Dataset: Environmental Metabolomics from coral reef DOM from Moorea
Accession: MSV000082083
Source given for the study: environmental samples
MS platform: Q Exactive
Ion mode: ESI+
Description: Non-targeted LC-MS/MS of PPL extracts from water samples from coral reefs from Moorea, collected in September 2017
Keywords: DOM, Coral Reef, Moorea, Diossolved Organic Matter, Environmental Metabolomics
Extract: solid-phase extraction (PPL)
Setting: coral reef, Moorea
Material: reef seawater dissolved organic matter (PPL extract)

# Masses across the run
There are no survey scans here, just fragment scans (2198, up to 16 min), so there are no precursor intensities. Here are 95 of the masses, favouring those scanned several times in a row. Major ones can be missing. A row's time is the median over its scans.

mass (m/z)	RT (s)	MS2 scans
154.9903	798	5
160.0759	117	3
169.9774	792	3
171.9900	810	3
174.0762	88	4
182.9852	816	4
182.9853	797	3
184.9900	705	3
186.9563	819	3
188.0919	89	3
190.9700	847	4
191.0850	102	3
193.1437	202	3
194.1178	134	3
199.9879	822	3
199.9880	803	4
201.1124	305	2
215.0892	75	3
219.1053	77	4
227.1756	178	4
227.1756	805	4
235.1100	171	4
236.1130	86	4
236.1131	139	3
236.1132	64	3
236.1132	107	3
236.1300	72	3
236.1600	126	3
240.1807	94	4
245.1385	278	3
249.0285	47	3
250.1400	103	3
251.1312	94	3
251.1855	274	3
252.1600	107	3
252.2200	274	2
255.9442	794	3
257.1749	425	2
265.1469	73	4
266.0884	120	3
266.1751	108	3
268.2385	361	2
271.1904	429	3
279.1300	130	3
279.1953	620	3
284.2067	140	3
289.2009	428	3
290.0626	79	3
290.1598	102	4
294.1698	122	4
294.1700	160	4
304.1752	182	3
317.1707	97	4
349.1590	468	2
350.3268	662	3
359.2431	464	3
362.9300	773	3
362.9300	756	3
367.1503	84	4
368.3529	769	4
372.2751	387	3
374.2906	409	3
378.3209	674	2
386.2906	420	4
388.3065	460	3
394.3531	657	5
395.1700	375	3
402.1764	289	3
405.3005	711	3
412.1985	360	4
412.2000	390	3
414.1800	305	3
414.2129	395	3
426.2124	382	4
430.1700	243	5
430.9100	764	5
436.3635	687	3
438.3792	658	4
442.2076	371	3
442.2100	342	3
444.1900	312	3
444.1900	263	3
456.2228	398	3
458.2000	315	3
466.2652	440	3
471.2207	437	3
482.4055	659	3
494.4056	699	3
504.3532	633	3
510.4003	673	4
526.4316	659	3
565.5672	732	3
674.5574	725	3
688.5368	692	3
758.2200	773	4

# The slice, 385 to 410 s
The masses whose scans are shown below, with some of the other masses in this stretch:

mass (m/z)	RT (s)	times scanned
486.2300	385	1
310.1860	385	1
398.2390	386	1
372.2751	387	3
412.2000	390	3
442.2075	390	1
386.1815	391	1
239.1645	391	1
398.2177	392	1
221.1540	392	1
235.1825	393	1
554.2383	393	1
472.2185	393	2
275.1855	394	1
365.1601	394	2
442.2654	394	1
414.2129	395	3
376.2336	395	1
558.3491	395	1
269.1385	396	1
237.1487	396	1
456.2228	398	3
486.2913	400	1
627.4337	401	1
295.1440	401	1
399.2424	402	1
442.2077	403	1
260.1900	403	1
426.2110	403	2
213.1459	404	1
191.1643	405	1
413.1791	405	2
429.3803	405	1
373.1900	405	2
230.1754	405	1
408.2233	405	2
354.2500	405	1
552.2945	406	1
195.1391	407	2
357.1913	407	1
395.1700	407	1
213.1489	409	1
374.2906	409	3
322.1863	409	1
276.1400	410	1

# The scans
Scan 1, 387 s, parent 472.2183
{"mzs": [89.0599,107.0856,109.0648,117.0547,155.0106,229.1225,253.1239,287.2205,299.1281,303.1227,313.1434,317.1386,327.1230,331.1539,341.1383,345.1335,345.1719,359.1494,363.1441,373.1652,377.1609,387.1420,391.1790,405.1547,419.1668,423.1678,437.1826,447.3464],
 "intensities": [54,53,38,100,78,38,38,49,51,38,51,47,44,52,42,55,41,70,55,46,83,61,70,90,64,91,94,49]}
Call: Ion C22H34NO10+, likely [M+NH4]+ of C22H30O10; structure open.
Peaks: 89.0599: C4H9O2+; 107.0856: C8H11+; 109.0648: C7H9O+; 117.0547: C5H9O3+; 229.1225: C15H17O2+; 313.1434: C19H21O4+; 327.1230: C19H19O5+; 331.1539: C19H23O5+; 341.1383: C20H21O5+; 345.1335: C19H21O6+; 359.1494: C20H23O6+; 363.1441: C19H23O7+; 373.1652: C21H25O6+; 377.1609: C20H25O7+; 405.1547: C21H25O8+; 437.1826: C22H29O9+ loss of H2O + NH3

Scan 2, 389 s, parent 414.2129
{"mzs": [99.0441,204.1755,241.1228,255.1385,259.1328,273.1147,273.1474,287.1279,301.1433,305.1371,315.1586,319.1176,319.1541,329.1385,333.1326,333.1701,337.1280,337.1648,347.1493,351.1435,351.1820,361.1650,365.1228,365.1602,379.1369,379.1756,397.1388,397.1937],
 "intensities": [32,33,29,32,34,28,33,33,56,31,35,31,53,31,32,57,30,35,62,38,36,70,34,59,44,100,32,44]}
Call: Composition C20H32NO8+; not identified further.
Peaks: 99.0441: C5H7O2+; 204.1755: C14H22N+; 255.1385: C17H19O2+; 287.1279: C17H19O4+; 301.1433: C18H21O4+; 315.1586: C19H23O4+; 319.1176: C17H19O6+; 319.1541: C18H23O5+; 329.1385: C19H21O5+; 333.1326: C18H21O6+; 333.1701: C19H25O5+; 337.1280: C17H21O7+; 337.1648: C18H25O6+ loss of C2H7NO2; 347.1493: C19H23O6+; 351.1435: C18H23O7+; 361.1650: C20H25O6+ loss of 2 H2O + NH3; 365.1602: C19H25O7+; 379.1756: C20H27O7+ loss of H2O + NH3

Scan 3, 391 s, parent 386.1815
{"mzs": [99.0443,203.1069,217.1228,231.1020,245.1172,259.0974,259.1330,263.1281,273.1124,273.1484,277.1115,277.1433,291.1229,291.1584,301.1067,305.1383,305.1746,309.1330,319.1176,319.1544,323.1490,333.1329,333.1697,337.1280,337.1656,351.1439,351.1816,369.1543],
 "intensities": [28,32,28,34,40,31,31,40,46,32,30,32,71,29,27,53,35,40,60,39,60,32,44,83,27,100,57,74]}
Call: Ion C18H28NO8+, likely [M+NH4]+ of C18H24O8; structure open.
Peaks: 99.0443: C5H7O2+; 203.1069: C13H15O2+; 217.1228: C14H17O2+; 245.1172: C15H17O3+; 259.0974: C15H15O4+; 259.1330: C16H19O3+; 263.1281: C15H19O4+; 273.1124: C16H17O4+; 273.1484: C17H21O3+; 277.1433: C16H21O4+; 291.1229: C16H19O5+; 291.1584: C17H23O4+ loss of CH5NO4; 301.1067: C17H17O5+; 305.1383: C17H21O5+; 309.1330: C16H21O6+ loss of C2H7NO2; 319.1176: C17H19O6+; 323.1490: C17H23O6+ loss of CH5NO2; 333.1329: C18H21O6+ loss of 2 H2O + NH3; 337.1280: C17H21O7+; 351.1439: C18H23O7+ loss of H2O + NH3; 369.1543: C18H25O8+ loss of NH3

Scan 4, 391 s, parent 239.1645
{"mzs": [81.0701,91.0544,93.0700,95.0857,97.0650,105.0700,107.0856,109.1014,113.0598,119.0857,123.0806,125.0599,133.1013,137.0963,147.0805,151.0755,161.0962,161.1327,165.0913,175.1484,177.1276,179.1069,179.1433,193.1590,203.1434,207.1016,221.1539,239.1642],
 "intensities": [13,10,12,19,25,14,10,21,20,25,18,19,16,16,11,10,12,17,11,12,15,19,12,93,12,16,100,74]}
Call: Composition C14H23O3+; not identified further.
Peaks: 81.0701: C6H9+; 91.0544: C7H7+; 93.0700: C7H9+; 95.0857: C7H11+; 97.0650: C6H9O+; 105.0700: C8H9+; 107.0856: C8H11+; 109.1014: C8H13+; 113.0598: C6H9O2+; 119.0857: C9H11+; 123.0806: C8H11O+; 125.0599: C7H9O2+; 133.1013: C10H13+; 137.0963: C9H13O+; 151.0755: C9H11O2+ loss of C5H12O; 161.0962: C11H13O+; 161.1327: C12H17+ loss of C2H6O3; 165.0913: C10H13O2+ loss of C4H10O; 175.1484: C13H19+ loss of CH2O2 + H2O; 177.1276: C12H17O+ loss of C2H6O2; 179.1069: C11H15O2+ loss of C3H8O; 179.1433: C12H19O+ loss of C2H4O2; 193.1590: C13H21O+ loss of CH2O2; 203.1434: C14H19O+ loss of 2 H2O; 221.1539: C14H21O2+ loss of H2O; 239.1642: C14H23O3+ (precursor)

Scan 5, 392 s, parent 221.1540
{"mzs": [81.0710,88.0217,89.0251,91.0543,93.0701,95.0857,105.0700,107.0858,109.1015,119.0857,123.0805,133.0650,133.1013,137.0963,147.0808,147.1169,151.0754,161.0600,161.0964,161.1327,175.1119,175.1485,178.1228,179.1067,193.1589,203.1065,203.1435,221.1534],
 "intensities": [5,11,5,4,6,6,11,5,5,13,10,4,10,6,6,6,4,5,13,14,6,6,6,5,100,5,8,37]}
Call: Composition C14H21O2+; not identified further.
Peaks: 91.0543: C7H7+; 93.0701: C7H9+; 95.0857: C7H11+; 105.0700: C8H9+; 107.0858: C8H11+; 109.1015: C8H13+; 119.0857: C9H11+; 123.0805: C8H11O+ loss of C6H10O; 133.0650: C9H9O+ loss of C5H12O; 133.1013: C10H13+ loss of C4H8O2; 137.0963: C9H13O+ loss of C5H8O; 147.0808: C10H11O+ loss of C4H10O; 147.1169: C11H15+ loss of C3H6O2; 151.0754: C9H11O2+ loss of C5H10; 161.0964: C11H13O+ loss of C3H8O; 161.1327: C12H17+ loss of C2H4O2; 175.1119: C12H15O+ loss of C2H6O; 175.1485: C13H19+ loss of CH2O2; 179.1067: C11H15O2+ loss of C3H6; 193.1589: C13H21O+ loss of CO; 203.1435: C14H19O+ loss of H2O; 221.1534: C14H21O2+ (precursor)

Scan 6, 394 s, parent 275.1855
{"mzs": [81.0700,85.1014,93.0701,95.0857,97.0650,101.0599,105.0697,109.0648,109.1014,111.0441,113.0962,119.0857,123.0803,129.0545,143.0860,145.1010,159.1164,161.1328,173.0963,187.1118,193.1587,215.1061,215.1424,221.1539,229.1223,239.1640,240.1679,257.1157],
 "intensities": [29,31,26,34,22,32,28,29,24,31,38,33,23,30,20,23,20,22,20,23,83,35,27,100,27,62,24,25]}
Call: Ion C14H27O5+, likely [M+H]+ of C14H26O5; structure open.
Peaks: 81.0700: C6H9+; 85.1014: C6H13+; 93.0701: C7H9+; 95.0857: C7H11+; 97.0650: C6H9O+; 101.0599: C5H9O2+; 105.0697: C8H9+; 109.0648: C7H9O+; 109.1014: C8H13+; 111.0441: C6H7O2+; 113.0962: C7H13O+; 119.0857: C9H11+; 123.0803: C8H11O+; 129.0545: C6H9O3+; 143.0860: C11H11+; 145.1010: C11H13+; 159.1164: C12H15+; 161.1328: C12H17+; 173.0963: C12H13O+; 187.1118: C13H15O+; 193.1587: C13H21O+; 221.1539: C14H21O2+ loss of 3 H2O; 239.1640: C14H23O3+ loss of 2 H2O

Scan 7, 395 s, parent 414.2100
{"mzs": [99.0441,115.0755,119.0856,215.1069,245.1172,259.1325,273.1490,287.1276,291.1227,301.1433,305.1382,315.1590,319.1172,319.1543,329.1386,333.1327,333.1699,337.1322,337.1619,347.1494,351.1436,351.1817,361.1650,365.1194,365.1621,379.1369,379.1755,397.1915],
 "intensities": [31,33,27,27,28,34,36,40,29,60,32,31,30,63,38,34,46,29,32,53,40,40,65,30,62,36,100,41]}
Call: Fragments with one fitting formula: 119.0856 C9H11+, 115.0755 C6H11O2+, 99.0441 C5H7O2+. No formula scored well. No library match.

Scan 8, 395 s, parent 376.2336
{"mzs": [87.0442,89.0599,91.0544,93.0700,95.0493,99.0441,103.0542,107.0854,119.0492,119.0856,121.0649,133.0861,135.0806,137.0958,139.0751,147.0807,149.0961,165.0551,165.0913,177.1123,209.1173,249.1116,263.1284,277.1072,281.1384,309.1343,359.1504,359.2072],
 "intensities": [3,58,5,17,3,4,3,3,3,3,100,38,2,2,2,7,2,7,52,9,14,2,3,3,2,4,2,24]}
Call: [M+NH4]+ of C18H30O7, probably OCCOCCOCCOCCOCCOCCOc1ccccc1. Class: Phenol ethers.
Peaks: 89.0599: C4H9O2+ (piece *CCOCCO); 91.0544: C7H7+; 93.0700: C7H9+; 121.0649: C8H9O+ (piece *CCOc1ccccc1); 133.0861: C6H13O3+ (piece *CCOCCOCCO); 147.0807: C10H11O+; 165.0551: C9H9O3+; 165.0913: C10H13O2+ (piece *CCOCCOc1ccccc1); 177.1123: C8H17O4+ (piece *CCOCCOCCOCCO); 359.2072: C18H31O7+ loss of NH3
Ranked candidates for C18H30O7 [M+NH4]+: OCCOCCOCCOCCOCCOCCOc1ccccc1: 77%; none of these: 23%

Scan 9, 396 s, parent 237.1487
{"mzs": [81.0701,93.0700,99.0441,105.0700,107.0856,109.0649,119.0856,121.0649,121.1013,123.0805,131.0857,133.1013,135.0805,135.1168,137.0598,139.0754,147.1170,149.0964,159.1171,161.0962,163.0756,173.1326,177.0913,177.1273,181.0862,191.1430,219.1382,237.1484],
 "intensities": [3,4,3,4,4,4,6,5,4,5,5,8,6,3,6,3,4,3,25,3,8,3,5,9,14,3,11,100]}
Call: Ion C14H21O3+, likely [M+H]+ of C14H20O3; structure open.
Peaks: 81.0701: C6H9+; 93.0700: C7H9+; 99.0441: C5H7O2+; 105.0700: C8H9+; 107.0856: C8H11+; 109.0649: C7H9O+; 119.0856: C9H11+; 121.0649: C8H9O+; 121.1013: C9H13+; 123.0805: C8H11O+; 131.0857: C10H11+; 133.1013: C10H13+; 135.0805: C9H11O+; 135.1168: C10H15+; 137.0598: C8H9O2+; 139.0754: C8H11O2+ loss of C6H10O; 147.1170: C11H15+ loss of C3H6O3; 149.0964: C10H13O+ loss of C4H8O2; 159.1171: C12H15+ loss of C2H6O3; 161.0962: C11H13O+ loss of C3H8O2; 163.0756: C10H11O2+ loss of C4H10O; 173.1326: C13H17+ loss of CH2O2 + H2O; 177.0913: C11H13O2+ loss of C3H8O; 177.1273: C12H17O+ loss of C2H4O2; 181.0862: C10H13O3+ loss of C4H8; 191.1430: C13H19O+ loss of CH2O2; 219.1382: C14H19O2+ loss of H2O; 237.1484: C14H21O3+ (precursor)

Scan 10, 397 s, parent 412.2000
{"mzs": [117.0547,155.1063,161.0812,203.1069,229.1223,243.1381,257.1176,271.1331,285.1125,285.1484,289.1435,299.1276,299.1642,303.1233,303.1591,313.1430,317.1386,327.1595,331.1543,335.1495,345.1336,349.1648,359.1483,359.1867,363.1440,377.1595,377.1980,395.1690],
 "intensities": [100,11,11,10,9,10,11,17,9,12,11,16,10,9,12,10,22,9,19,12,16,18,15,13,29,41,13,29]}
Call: Fragments with one fitting formula: 161.0812 C7H13O4+, 117.0547 C5H9O3+. No formula scored well. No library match.

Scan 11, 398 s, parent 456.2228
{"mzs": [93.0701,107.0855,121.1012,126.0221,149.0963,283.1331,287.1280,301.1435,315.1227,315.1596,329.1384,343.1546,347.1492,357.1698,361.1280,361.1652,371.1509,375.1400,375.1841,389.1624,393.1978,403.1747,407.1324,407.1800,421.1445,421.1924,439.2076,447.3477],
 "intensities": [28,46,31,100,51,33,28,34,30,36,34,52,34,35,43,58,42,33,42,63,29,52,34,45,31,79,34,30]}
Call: Ion C22H34NO9+, likely [M+NH4]+ of C22H30O9; structure open.

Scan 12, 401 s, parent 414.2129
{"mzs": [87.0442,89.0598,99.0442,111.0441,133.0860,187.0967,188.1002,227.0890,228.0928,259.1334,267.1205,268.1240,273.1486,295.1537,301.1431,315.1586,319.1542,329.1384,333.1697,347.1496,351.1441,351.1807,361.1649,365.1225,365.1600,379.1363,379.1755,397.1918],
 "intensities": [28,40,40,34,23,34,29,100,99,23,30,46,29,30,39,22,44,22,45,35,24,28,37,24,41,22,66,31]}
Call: Ion C20H32NO8+, likely [M+NH4]+ of C20H28O8; structure open.
Peaks: 87.0442: C4H7O2+; 89.0598: C4H9O2+; 99.0442: C5H7O2+; 111.0441: C6H7O2+; 133.0860: C6H13O3+; 187.0967: C9H15O4+; 273.1486: C17H21O3+; 295.1537: C16H23O5+; 301.1431: C18H21O4+; 315.1586: C19H23O4+; 319.1542: C18H23O5+; 329.1384: C19H21O5+; 333.1697: C19H25O5+; 347.1496: C19H23O6+; 351.1441: C18H23O7+; 351.1807: C19H27O6+ loss of CH5NO2; 361.1649: C20H25O6+ loss of 2 H2O + NH3; 365.1600: C19H25O7+; 379.1755: C20H27O7+ loss of H2O + NH3

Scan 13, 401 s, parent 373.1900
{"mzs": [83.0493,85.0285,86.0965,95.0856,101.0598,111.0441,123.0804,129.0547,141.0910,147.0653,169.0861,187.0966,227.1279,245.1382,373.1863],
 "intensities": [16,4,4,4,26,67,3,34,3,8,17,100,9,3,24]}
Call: Possibly a dimer of the ion at 187.0966. Fragments with one fitting formula: 147.0653 C6H11O4+, 129.0547 C6H9O3+, 111.0441 C6H7O2+, 101.0598 C5H9O2+, 83.0493 C5H7O+. No formula scored well. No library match.

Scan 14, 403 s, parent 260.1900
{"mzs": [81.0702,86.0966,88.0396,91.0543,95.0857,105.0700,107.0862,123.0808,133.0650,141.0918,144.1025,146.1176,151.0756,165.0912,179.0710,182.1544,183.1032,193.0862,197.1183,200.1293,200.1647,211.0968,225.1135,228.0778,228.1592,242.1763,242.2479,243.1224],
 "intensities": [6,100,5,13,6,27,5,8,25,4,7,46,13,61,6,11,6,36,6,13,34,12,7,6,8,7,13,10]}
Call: Fragments with one fitting formula: 95.0857 C7H11+, 86.0966 C5H12N+, 81.0702 C6H9+. Often a marker: 86.0966 (leucine or isoleucine immonium); isomers are possible. No formula scored well. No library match.

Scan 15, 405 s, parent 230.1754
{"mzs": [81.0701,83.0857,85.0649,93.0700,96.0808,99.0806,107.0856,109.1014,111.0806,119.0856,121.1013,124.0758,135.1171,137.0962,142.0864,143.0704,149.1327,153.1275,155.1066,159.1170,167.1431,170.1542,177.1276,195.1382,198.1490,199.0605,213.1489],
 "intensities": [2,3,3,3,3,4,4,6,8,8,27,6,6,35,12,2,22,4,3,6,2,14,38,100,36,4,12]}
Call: Composition C12H24NO3+; not identified further. Class: Lactones.
Peaks: 99.0806: C6H11O+; 107.0856: C8H11+; 109.1014: C8H13+; 111.0806: C7H11O+; 119.0856: C9H11+; 121.1013: C9H13+; 135.1171: C10H15+; 137.0962: C9H13O+; 149.1327: C11H17+; 159.1170: C12H15+; 170.1542: C10H20NO+ loss of C2H4O2; 177.1276: C12H17O+ loss of 2 H2O + NH3; 195.1382: C12H19O2+ loss of H2O + NH3; 198.1490: C11H20NO2+ loss of CH4O; 213.1489: C12H21O3+ loss of NH3

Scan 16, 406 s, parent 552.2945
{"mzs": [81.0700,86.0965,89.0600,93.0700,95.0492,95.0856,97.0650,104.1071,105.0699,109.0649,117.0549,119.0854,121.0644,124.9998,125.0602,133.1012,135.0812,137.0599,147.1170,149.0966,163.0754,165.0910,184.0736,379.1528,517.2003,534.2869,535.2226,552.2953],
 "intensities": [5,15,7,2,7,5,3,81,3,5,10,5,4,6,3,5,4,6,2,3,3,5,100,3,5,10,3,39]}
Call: Candidate ion formulas, none certain: C25H47NO10P+ 0.54; C32H42NO7+ 0.40. Top candidate: [M+H]+ of C25H46NO10P. Assuming C25H47NO10P+: assigned ions: 184.0736 C5H15NO4P+, 165.0910 C10H13O2+, 137.0599 C8H9O2+, 135.0812 C9H11O+, 133.1012 C10H13+, 124.9998 C2H6O4P+, 121.0644 C8H9O+, 119.0854 C9H11+, 117.0549 C5H9O3+, 109.0649 C7H9O+, 104.1071 C5H14NO+, 95.0856 C7H11+, 95.0492 C6H7O+, 89.0600 C4H9O2+, 86.0965 C5H12N+, 81.0700 C6H9+. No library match.

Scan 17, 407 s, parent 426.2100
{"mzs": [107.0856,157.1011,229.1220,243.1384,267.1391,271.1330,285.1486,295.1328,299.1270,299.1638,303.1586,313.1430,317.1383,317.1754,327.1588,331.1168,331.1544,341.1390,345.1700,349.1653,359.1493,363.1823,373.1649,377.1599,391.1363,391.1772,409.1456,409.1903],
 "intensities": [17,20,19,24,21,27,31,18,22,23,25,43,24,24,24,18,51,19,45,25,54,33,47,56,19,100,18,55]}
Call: Ion formula probably C19H33NNaO8+. Another ion of the same compound would help confirm this.

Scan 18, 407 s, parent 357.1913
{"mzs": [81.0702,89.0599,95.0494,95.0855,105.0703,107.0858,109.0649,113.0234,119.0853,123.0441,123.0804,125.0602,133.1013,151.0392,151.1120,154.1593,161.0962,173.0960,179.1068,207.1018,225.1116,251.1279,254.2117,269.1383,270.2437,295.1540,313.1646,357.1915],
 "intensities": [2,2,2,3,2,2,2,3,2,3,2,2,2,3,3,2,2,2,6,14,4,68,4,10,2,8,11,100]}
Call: Ion formula probably C18H29O7+. Another ion of the same compound would help confirm this.
Peaks: 113.0234: C5H5O3+; 123.0441: C7H7O2+; 151.0392: C8H7O3+; 151.1120: C10H15O+; 179.1068: C11H15O2+; 207.1018: C12H15O3+; 225.1116: C12H17O4+; 251.1279: C14H19O4+; 269.1383: C14H21O5+ loss of C4H8O2; 295.1540: C16H23O5+ loss of C2H6O2; 313.1646: C16H25O6+ loss of C2H4O; 357.1915: C18H29O7+ (precursor)

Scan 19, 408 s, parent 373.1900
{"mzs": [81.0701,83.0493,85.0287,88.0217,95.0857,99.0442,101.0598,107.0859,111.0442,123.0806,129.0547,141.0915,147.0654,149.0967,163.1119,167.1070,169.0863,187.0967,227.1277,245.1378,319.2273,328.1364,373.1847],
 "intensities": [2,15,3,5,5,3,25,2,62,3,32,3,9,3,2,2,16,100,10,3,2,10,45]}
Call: Possibly a dimer of the ion at 187.0967. Fragments with one fitting formula: 169.0863 C9H13O3+, 147.0654 C6H11O4+, 129.0547 C6H9O3+, 111.0442 C6H7O2+, 101.0598 C5H9O2+, 83.0493 C5H7O+. No formula scored well. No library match.

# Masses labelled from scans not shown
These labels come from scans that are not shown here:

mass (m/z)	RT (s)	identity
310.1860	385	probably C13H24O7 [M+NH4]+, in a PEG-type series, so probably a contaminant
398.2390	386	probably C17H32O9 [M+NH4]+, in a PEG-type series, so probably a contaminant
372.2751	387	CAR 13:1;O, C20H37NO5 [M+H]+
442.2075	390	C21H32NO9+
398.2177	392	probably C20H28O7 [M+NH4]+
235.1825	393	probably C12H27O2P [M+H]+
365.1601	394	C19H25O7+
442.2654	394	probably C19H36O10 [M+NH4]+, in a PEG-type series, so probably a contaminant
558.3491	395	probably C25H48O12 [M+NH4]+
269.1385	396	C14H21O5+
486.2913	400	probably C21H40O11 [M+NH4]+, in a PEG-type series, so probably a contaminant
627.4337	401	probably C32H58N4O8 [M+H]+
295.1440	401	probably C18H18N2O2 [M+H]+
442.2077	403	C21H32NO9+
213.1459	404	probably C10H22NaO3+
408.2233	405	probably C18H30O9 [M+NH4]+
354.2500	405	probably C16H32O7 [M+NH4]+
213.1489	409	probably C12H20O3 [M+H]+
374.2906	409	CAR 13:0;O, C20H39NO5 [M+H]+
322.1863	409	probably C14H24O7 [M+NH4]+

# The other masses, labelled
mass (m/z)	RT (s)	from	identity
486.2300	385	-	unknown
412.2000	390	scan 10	unknown
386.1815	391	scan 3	probably C18H24O8 [M+NH4]+
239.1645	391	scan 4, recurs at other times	C14H23O3+ (perhaps background, or a peak's tail)
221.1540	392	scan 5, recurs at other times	C14H21O2+ (perhaps background, or a peak's tail)
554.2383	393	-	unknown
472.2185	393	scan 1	probably C22H30O10 [M+NH4]+
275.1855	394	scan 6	probably C14H26O5 [M+H]+
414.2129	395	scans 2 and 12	probably C20H28O8 [M+NH4]+
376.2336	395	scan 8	likely OCCOCCOCCOCCOCCOCCOc1ccccc1, C18H30O7 [M+NH4]+, usually a lab contaminant
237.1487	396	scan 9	probably C14H20O3 [M+H]+
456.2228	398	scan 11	probably C22H30O9 [M+NH4]+
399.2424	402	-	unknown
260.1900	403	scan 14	unknown
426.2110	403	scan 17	tentatively C19H33NNaO8+
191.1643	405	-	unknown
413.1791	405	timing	probably [M+Na]+ of the molecule that gives 408.2233 (C18H30O9)
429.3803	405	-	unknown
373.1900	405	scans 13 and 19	unknown
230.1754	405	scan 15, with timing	probably [M+NH4]+ of the molecule that gives 213.1489 (C12H20O3)
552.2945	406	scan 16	unknown
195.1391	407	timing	probably [M+H-H2O]+ of the molecule that gives 213.1489 (C12H20O3)
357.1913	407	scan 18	tentatively C18H29O7+
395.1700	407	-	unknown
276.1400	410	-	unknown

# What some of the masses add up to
- At 405 s, 2 masses probably come from one molecule, C18H30O9: 408.2233 [M+NH4]+ and 413.1791 [M+Na]+.
- At 409 s, 3 masses probably come from one molecule, C12H20O3: 213.1489 [M+H]+, 230.1754 [M+NH4]+ and 195.1391 [M+H-H2O]+.